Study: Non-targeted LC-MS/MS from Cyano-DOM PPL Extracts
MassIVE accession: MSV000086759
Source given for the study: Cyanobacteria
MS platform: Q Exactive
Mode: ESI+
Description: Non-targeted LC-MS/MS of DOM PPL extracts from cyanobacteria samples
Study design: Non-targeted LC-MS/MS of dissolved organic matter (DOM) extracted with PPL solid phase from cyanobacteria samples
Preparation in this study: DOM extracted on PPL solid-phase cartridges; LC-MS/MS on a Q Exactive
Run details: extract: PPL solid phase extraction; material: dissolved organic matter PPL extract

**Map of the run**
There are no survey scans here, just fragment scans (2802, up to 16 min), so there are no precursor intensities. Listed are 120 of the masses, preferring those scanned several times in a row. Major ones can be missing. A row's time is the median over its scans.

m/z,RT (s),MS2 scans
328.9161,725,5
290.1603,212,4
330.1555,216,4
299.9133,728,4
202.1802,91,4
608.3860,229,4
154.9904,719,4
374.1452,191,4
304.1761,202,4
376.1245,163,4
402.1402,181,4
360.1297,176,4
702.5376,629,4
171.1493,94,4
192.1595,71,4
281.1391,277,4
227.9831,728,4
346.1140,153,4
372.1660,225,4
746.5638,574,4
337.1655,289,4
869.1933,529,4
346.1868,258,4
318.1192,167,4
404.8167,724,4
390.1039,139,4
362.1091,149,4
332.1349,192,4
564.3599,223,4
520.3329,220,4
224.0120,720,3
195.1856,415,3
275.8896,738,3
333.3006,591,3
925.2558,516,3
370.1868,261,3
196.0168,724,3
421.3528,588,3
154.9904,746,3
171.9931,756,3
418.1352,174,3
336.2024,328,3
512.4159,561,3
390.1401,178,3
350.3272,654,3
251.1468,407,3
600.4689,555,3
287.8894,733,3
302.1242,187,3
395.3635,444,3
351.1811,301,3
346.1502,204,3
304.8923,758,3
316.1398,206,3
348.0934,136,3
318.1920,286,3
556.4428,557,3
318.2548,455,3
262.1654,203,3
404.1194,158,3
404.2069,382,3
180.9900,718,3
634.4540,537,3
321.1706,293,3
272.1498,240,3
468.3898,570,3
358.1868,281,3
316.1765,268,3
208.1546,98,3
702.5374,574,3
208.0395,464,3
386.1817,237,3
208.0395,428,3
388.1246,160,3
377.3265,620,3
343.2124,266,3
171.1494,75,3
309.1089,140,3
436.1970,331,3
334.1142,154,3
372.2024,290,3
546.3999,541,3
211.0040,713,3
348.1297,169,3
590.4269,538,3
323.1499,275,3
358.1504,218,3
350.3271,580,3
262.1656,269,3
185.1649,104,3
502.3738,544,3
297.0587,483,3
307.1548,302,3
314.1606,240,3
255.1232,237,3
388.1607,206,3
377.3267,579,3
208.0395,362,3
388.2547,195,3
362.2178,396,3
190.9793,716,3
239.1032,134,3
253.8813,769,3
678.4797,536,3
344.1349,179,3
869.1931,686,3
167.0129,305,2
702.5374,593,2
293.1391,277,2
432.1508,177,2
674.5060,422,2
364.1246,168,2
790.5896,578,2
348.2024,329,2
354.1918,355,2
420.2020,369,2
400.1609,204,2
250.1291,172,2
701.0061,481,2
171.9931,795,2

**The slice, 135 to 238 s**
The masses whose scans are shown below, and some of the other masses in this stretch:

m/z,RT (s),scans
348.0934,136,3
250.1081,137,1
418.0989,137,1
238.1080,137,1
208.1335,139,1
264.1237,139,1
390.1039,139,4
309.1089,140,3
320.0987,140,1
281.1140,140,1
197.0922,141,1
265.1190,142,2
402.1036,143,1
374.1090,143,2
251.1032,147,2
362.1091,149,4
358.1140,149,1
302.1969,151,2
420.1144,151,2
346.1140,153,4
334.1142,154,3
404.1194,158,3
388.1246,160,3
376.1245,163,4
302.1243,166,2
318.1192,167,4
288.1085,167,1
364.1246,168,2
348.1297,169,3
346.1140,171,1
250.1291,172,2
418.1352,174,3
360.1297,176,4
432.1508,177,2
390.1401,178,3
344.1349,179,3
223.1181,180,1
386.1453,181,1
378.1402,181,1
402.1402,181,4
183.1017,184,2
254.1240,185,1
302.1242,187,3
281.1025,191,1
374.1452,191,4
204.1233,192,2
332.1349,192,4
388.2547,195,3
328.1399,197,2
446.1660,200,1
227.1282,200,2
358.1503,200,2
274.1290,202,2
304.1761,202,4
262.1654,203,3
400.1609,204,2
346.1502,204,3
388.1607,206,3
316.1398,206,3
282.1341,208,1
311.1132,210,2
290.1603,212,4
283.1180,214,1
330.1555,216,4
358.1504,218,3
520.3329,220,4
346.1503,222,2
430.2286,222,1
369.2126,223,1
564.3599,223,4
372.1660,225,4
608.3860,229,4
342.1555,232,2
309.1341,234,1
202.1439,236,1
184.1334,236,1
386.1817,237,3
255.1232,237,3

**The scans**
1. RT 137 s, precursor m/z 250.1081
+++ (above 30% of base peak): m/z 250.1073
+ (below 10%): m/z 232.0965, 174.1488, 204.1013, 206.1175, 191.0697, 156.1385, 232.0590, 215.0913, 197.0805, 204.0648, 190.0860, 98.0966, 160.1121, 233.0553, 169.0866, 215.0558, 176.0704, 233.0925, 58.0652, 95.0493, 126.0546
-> Ion formula C13H16NO4+; adduct and structure open.

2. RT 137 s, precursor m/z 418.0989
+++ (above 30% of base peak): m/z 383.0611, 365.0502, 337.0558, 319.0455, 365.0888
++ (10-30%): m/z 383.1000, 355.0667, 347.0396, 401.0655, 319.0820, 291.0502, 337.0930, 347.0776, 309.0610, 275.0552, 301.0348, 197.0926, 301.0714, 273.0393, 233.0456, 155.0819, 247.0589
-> Likely formula C16H16O12 ([M+NH4]+, ion C16H20NO12+).

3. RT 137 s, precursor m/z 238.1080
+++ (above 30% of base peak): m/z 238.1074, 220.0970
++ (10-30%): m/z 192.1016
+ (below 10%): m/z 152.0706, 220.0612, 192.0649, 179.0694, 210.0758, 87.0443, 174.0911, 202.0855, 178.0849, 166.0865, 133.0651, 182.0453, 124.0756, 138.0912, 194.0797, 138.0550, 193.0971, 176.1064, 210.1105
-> Peaks explained: 220.0970 C12H14NO3+, 192.1016 C11H14NO2+, 152.0706 C8H10NO2+. Ion formula C12H16NO4+; adduct and structure open.

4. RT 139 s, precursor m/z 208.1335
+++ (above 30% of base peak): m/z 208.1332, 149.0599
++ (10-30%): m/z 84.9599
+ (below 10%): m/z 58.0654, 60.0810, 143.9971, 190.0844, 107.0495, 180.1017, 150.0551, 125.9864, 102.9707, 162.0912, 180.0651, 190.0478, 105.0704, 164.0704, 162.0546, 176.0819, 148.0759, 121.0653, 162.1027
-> Ion formula C12H18NO2+; adduct and structure open.

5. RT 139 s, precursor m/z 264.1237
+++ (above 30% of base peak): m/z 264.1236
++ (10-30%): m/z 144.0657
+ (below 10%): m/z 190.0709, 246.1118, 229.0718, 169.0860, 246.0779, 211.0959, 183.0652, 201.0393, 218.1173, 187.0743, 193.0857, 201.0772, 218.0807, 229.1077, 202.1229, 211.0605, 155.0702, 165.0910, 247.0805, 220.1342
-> Likely formula C14H17NO4 ([M+H]+, ion C14H18NO4+).

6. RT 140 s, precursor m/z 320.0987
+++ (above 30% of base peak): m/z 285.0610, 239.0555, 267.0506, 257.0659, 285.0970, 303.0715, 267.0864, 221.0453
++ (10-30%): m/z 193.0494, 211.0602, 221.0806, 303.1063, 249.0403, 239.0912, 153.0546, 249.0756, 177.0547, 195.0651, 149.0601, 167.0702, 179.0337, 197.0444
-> Likely formula C12H14O9 ([M+NH4]+, ion C12H18NO9+).

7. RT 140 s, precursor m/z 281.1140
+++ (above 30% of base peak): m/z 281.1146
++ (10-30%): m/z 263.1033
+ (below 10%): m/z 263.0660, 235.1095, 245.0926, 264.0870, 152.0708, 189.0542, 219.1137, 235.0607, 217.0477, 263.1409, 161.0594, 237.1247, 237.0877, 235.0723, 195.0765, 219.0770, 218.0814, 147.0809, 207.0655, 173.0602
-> Ion formula C13H17N2O5+; adduct and structure open.

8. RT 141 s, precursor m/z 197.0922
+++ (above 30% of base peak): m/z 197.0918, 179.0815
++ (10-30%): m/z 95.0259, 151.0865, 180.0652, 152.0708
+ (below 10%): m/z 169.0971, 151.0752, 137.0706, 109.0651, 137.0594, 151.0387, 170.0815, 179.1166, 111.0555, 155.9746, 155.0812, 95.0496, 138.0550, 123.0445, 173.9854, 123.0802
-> Ion formula C9H13N2O3+; adduct and structure open.

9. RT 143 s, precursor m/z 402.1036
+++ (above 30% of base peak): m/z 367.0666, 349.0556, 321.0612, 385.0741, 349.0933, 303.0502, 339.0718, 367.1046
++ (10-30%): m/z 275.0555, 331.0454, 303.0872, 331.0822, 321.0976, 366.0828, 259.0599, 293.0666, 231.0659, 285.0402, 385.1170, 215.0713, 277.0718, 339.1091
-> Likely formula C16H16O11 ([M+NH4]+, ion C16H20NO11+).

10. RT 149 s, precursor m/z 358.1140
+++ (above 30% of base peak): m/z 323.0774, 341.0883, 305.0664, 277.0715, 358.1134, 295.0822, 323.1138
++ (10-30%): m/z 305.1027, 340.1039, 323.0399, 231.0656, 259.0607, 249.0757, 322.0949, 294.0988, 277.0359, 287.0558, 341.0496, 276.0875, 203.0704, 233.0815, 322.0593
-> Assigned ions: 341.0883 C15H17O9+, 340.1039 C15H18NO8+, 323.0774 C15H15O8+, 305.0664 C15H13O7+, 295.0822 C14H15O7+, 277.0715 C14H13O6+. Ion formula C15H20NO9+; adduct and structure open.

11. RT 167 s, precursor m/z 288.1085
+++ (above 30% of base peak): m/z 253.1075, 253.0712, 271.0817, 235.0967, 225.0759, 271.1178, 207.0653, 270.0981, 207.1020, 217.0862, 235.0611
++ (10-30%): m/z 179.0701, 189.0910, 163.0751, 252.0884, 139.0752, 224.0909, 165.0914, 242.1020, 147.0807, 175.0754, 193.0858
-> Fragment formulas: 271.0817 C12H15O7+, 253.0712 C12H13O6+, 225.0759 C11H13O5+, 207.0653 C11H11O4+. Ion formula C12H18NO7+; adduct and structure open.

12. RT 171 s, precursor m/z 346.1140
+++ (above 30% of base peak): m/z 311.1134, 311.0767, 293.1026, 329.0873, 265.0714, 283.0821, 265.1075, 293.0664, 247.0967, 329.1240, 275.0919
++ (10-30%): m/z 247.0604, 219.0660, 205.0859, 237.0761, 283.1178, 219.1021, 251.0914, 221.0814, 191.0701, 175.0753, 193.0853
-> Likely formula C14H16O9 ([M+NH4]+, ion C14H20NO9+).

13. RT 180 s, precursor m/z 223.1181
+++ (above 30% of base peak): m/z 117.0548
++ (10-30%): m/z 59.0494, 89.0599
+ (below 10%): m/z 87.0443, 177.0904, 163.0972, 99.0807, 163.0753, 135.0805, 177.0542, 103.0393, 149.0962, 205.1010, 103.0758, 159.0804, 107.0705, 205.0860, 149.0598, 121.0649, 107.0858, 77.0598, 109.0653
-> Likely formula C9H18O6 ([M+H]+, ion C9H19O6+).
Ranked candidates for C9H18O6 [M+H]+: methyl 2-[2-[2-(2-hydroxyethoxy)ethoxy]ethoxy]acetate, COC(=O)COCCOCCOCCO (0.22); 2-[2-(2-hydroxyethoxy)ethoxy]ethyl 2-methoxyacetate, COCC(=O)OCCOCCOCCO (0.12); something else (0.66)

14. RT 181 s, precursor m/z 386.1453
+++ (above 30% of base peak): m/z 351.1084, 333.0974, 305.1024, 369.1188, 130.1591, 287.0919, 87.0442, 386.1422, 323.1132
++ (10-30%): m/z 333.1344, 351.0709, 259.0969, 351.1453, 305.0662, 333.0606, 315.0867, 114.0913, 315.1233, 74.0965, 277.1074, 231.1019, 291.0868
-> Likely formula C17H20O9 ([M+NH4]+, ion C17H24NO9+).

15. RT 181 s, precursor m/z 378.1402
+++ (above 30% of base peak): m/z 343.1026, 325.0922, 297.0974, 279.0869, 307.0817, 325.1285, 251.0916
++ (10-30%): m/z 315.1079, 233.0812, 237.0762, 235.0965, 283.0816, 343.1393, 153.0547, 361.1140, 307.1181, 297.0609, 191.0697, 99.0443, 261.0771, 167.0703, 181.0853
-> Likely formula C15H20O10 ([M+NH4]+, ion C15H24NO10+).

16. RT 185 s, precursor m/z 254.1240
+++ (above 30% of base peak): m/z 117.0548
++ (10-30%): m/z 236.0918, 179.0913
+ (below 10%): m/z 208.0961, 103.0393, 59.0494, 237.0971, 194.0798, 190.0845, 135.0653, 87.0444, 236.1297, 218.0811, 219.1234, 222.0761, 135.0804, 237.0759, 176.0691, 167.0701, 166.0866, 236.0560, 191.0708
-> Likely formula C9H16O7 ([M+NH4]+, ion C9H20NO7+).

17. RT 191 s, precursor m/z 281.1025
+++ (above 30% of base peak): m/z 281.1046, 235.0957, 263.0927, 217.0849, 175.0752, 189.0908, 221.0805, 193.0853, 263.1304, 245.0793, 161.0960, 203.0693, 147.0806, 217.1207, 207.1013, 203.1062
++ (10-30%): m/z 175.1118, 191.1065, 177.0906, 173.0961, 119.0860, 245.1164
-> Ion formula C14H17O6+; adduct and structure open.

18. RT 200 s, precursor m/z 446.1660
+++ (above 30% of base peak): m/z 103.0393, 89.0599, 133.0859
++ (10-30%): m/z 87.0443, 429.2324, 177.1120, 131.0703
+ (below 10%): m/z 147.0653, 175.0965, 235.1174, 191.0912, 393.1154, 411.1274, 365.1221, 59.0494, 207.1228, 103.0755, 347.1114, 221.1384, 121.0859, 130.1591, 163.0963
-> Likely formula C19H24O11 ([M+NH4]+, ion C19H28NO11+).

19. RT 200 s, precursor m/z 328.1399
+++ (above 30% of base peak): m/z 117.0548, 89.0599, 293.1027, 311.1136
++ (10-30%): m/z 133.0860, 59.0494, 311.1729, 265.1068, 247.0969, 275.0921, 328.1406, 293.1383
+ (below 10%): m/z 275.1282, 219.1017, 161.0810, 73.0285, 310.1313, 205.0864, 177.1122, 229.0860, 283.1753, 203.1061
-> Likely formula C15H18O7 ([M+NH4]+, ion C15H22NO7+).

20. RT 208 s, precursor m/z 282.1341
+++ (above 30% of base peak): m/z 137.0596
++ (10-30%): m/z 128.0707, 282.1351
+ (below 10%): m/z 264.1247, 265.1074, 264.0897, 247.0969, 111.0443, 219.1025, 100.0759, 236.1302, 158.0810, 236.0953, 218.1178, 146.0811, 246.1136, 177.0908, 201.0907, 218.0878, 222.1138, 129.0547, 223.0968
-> Likely formula C14H19NO5 ([M+H]+, ion C14H20NO5+). Class: Phenols.
Ranked candidates for C14H19NO5 [M+H]+: COc1cc(CNC(=O)CCCCC(=O)O)ccc1O (in silico) (0.19); something else (0.81)

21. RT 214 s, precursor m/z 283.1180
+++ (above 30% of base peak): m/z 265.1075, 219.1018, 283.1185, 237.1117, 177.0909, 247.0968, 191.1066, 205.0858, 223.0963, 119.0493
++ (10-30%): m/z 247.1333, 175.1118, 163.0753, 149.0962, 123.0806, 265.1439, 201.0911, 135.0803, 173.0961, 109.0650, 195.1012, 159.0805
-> Ion formula C14H19O6+; adduct and structure open.

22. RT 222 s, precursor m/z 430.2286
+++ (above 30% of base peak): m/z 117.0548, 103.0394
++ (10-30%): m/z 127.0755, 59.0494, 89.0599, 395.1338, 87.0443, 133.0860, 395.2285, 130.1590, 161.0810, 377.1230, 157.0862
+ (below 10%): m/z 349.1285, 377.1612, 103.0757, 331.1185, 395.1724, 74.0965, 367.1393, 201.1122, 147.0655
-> Likely formula C17H32O11 ([M+NH4]+, ion C17H36NO11+). Class: Carboxylic acids and derivatives.
Ranked candidates for C17H32O11 [M+NH4]+: COC(=O)COCCOCCOCCOCCOCCOCCOCC(=O)O (0.44); something else (0.56)

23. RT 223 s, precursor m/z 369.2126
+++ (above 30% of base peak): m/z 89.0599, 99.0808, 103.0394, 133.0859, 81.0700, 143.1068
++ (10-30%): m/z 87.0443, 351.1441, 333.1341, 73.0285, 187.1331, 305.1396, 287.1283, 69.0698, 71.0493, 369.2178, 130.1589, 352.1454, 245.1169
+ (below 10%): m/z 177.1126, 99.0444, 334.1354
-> Likely formula C16H32O9 ([M+H]+, ion C16H33O9+).

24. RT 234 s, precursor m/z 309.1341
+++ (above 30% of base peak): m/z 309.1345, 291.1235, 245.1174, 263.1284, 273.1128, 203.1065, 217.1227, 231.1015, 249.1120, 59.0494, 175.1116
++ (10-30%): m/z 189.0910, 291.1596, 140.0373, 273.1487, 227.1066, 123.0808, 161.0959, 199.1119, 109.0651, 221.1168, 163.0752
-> Ion formula C16H21O6+; adduct and structure open.

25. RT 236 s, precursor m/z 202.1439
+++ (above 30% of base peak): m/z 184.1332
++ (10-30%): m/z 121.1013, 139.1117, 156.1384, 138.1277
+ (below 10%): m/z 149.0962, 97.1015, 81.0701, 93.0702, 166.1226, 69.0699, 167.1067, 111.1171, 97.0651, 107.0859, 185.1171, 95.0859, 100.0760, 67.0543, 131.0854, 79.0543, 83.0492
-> [M+H]+ of C10H19NO3; best candidate, uncertain: 10-amino-10-oxodecanoic acid, NC(=O)CCCCCCCCC(=O)O. Class: Fatty Acyls.
Ranked candidates for C10H19NO3 [M+H]+: 10-amino-10-oxodecanoic acid, NC(=O)CCCCCCCCC(=O)O (0.62); 8-amino-3,6-dimethyl-8-oxooctanoic acid, CC(CCC(C)CC(=O)O)CC(N)=O (0.08); something else (0.30)

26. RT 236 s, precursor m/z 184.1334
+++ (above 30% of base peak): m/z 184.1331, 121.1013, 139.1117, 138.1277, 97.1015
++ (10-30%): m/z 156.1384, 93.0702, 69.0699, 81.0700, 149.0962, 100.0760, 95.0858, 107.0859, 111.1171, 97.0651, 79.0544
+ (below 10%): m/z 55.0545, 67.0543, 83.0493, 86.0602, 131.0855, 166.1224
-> Elutes with scan 25, and the two masses fit one molecule, C10H19NO3, as [M+H]+ there and [M+H-H2O]+ here. That would make the ion C10H18NO2+.

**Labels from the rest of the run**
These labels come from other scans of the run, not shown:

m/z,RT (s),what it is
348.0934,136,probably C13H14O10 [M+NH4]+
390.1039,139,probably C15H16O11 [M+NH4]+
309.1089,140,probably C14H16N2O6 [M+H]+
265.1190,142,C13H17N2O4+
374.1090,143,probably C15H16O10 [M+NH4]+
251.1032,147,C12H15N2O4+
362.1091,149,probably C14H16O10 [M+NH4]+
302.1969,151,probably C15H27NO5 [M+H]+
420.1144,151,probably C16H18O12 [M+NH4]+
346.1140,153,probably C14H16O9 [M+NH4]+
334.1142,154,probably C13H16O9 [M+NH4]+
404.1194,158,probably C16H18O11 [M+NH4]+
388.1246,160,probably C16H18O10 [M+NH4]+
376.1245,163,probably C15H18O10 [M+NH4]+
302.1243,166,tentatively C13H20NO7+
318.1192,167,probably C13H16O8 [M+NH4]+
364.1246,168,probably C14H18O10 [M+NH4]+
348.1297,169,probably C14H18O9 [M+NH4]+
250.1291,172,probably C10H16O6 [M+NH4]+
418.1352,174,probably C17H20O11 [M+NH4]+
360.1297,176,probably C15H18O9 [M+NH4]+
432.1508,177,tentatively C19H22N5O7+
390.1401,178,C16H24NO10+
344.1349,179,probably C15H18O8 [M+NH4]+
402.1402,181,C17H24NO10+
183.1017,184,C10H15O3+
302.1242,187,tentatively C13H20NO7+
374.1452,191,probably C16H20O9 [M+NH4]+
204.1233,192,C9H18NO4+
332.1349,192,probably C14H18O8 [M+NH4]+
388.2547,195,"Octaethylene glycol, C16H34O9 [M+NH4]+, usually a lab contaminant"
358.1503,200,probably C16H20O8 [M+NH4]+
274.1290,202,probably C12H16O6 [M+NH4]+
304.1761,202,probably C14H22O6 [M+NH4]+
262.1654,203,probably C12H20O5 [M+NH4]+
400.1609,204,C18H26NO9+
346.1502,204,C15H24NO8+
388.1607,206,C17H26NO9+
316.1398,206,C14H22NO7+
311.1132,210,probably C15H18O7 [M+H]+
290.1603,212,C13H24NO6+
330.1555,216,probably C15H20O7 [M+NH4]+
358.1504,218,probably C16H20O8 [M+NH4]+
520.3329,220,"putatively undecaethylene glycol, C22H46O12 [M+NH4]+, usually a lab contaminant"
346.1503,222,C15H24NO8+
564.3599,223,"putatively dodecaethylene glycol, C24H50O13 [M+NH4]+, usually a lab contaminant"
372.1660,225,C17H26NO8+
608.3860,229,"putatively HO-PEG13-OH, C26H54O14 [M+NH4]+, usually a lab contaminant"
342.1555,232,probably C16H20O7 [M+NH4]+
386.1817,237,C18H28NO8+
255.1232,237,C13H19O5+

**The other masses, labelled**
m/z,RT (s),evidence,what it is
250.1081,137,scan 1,C13H16NO4+
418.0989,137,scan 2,probably C16H16O12 [M+NH4]+
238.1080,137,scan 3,C12H16NO4+
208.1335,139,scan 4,C12H18NO2+
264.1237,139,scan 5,probably C14H17NO4 [M+H]+
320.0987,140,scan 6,probably C12H14O9 [M+NH4]+
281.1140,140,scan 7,C13H17N2O5+
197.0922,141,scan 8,C9H13N2O3+
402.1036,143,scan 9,probably C16H16O11 [M+NH4]+
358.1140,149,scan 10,C15H20NO9+
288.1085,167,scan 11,C12H18NO7+
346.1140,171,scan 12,probably C14H16O9 [M+NH4]+
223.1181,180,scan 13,probably C9H18O6 [M+H]+
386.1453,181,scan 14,probably C17H20O9 [M+NH4]+
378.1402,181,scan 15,probably C15H20O10 [M+NH4]+
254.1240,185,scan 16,probably C9H16O7 [M+NH4]+
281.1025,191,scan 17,C14H17O6+
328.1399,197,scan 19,probably C15H18O7 [M+NH4]+
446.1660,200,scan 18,probably C19H24O11 [M+NH4]+
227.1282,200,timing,probably [M+H-H2O]+ of the molecule that gives 262.1654 (C12H20O5)
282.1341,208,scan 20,probably C14H19NO5 [M+H]+
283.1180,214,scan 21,C14H19O6+
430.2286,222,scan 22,probably C17H32O11 [M+NH4]+
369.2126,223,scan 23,probably C16H32O9 [M+H]+
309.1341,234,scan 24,C16H21O6+
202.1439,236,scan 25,"tentatively 10-amino-10-oxodecanoic acid, C10H19NO3 [M+H]+"
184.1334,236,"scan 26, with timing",probably [M+H-H2O]+ of the molecule that gives 202.1439 (tentatively 10-amino-10-oxodecanoic acid)

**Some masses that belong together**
- At 203 s, 2 masses probably come from one molecule, C12H20O5: 262.1654 [M+NH4]+ and 227.1282 [M+H-H2O]+.
- At 236 s, 2 masses probably come from one molecule, tentatively 10-amino-10-oxodecanoic acid (C10H19NO3): 202.1439 [M+H]+ and 184.1334 [M+H-H2O]+.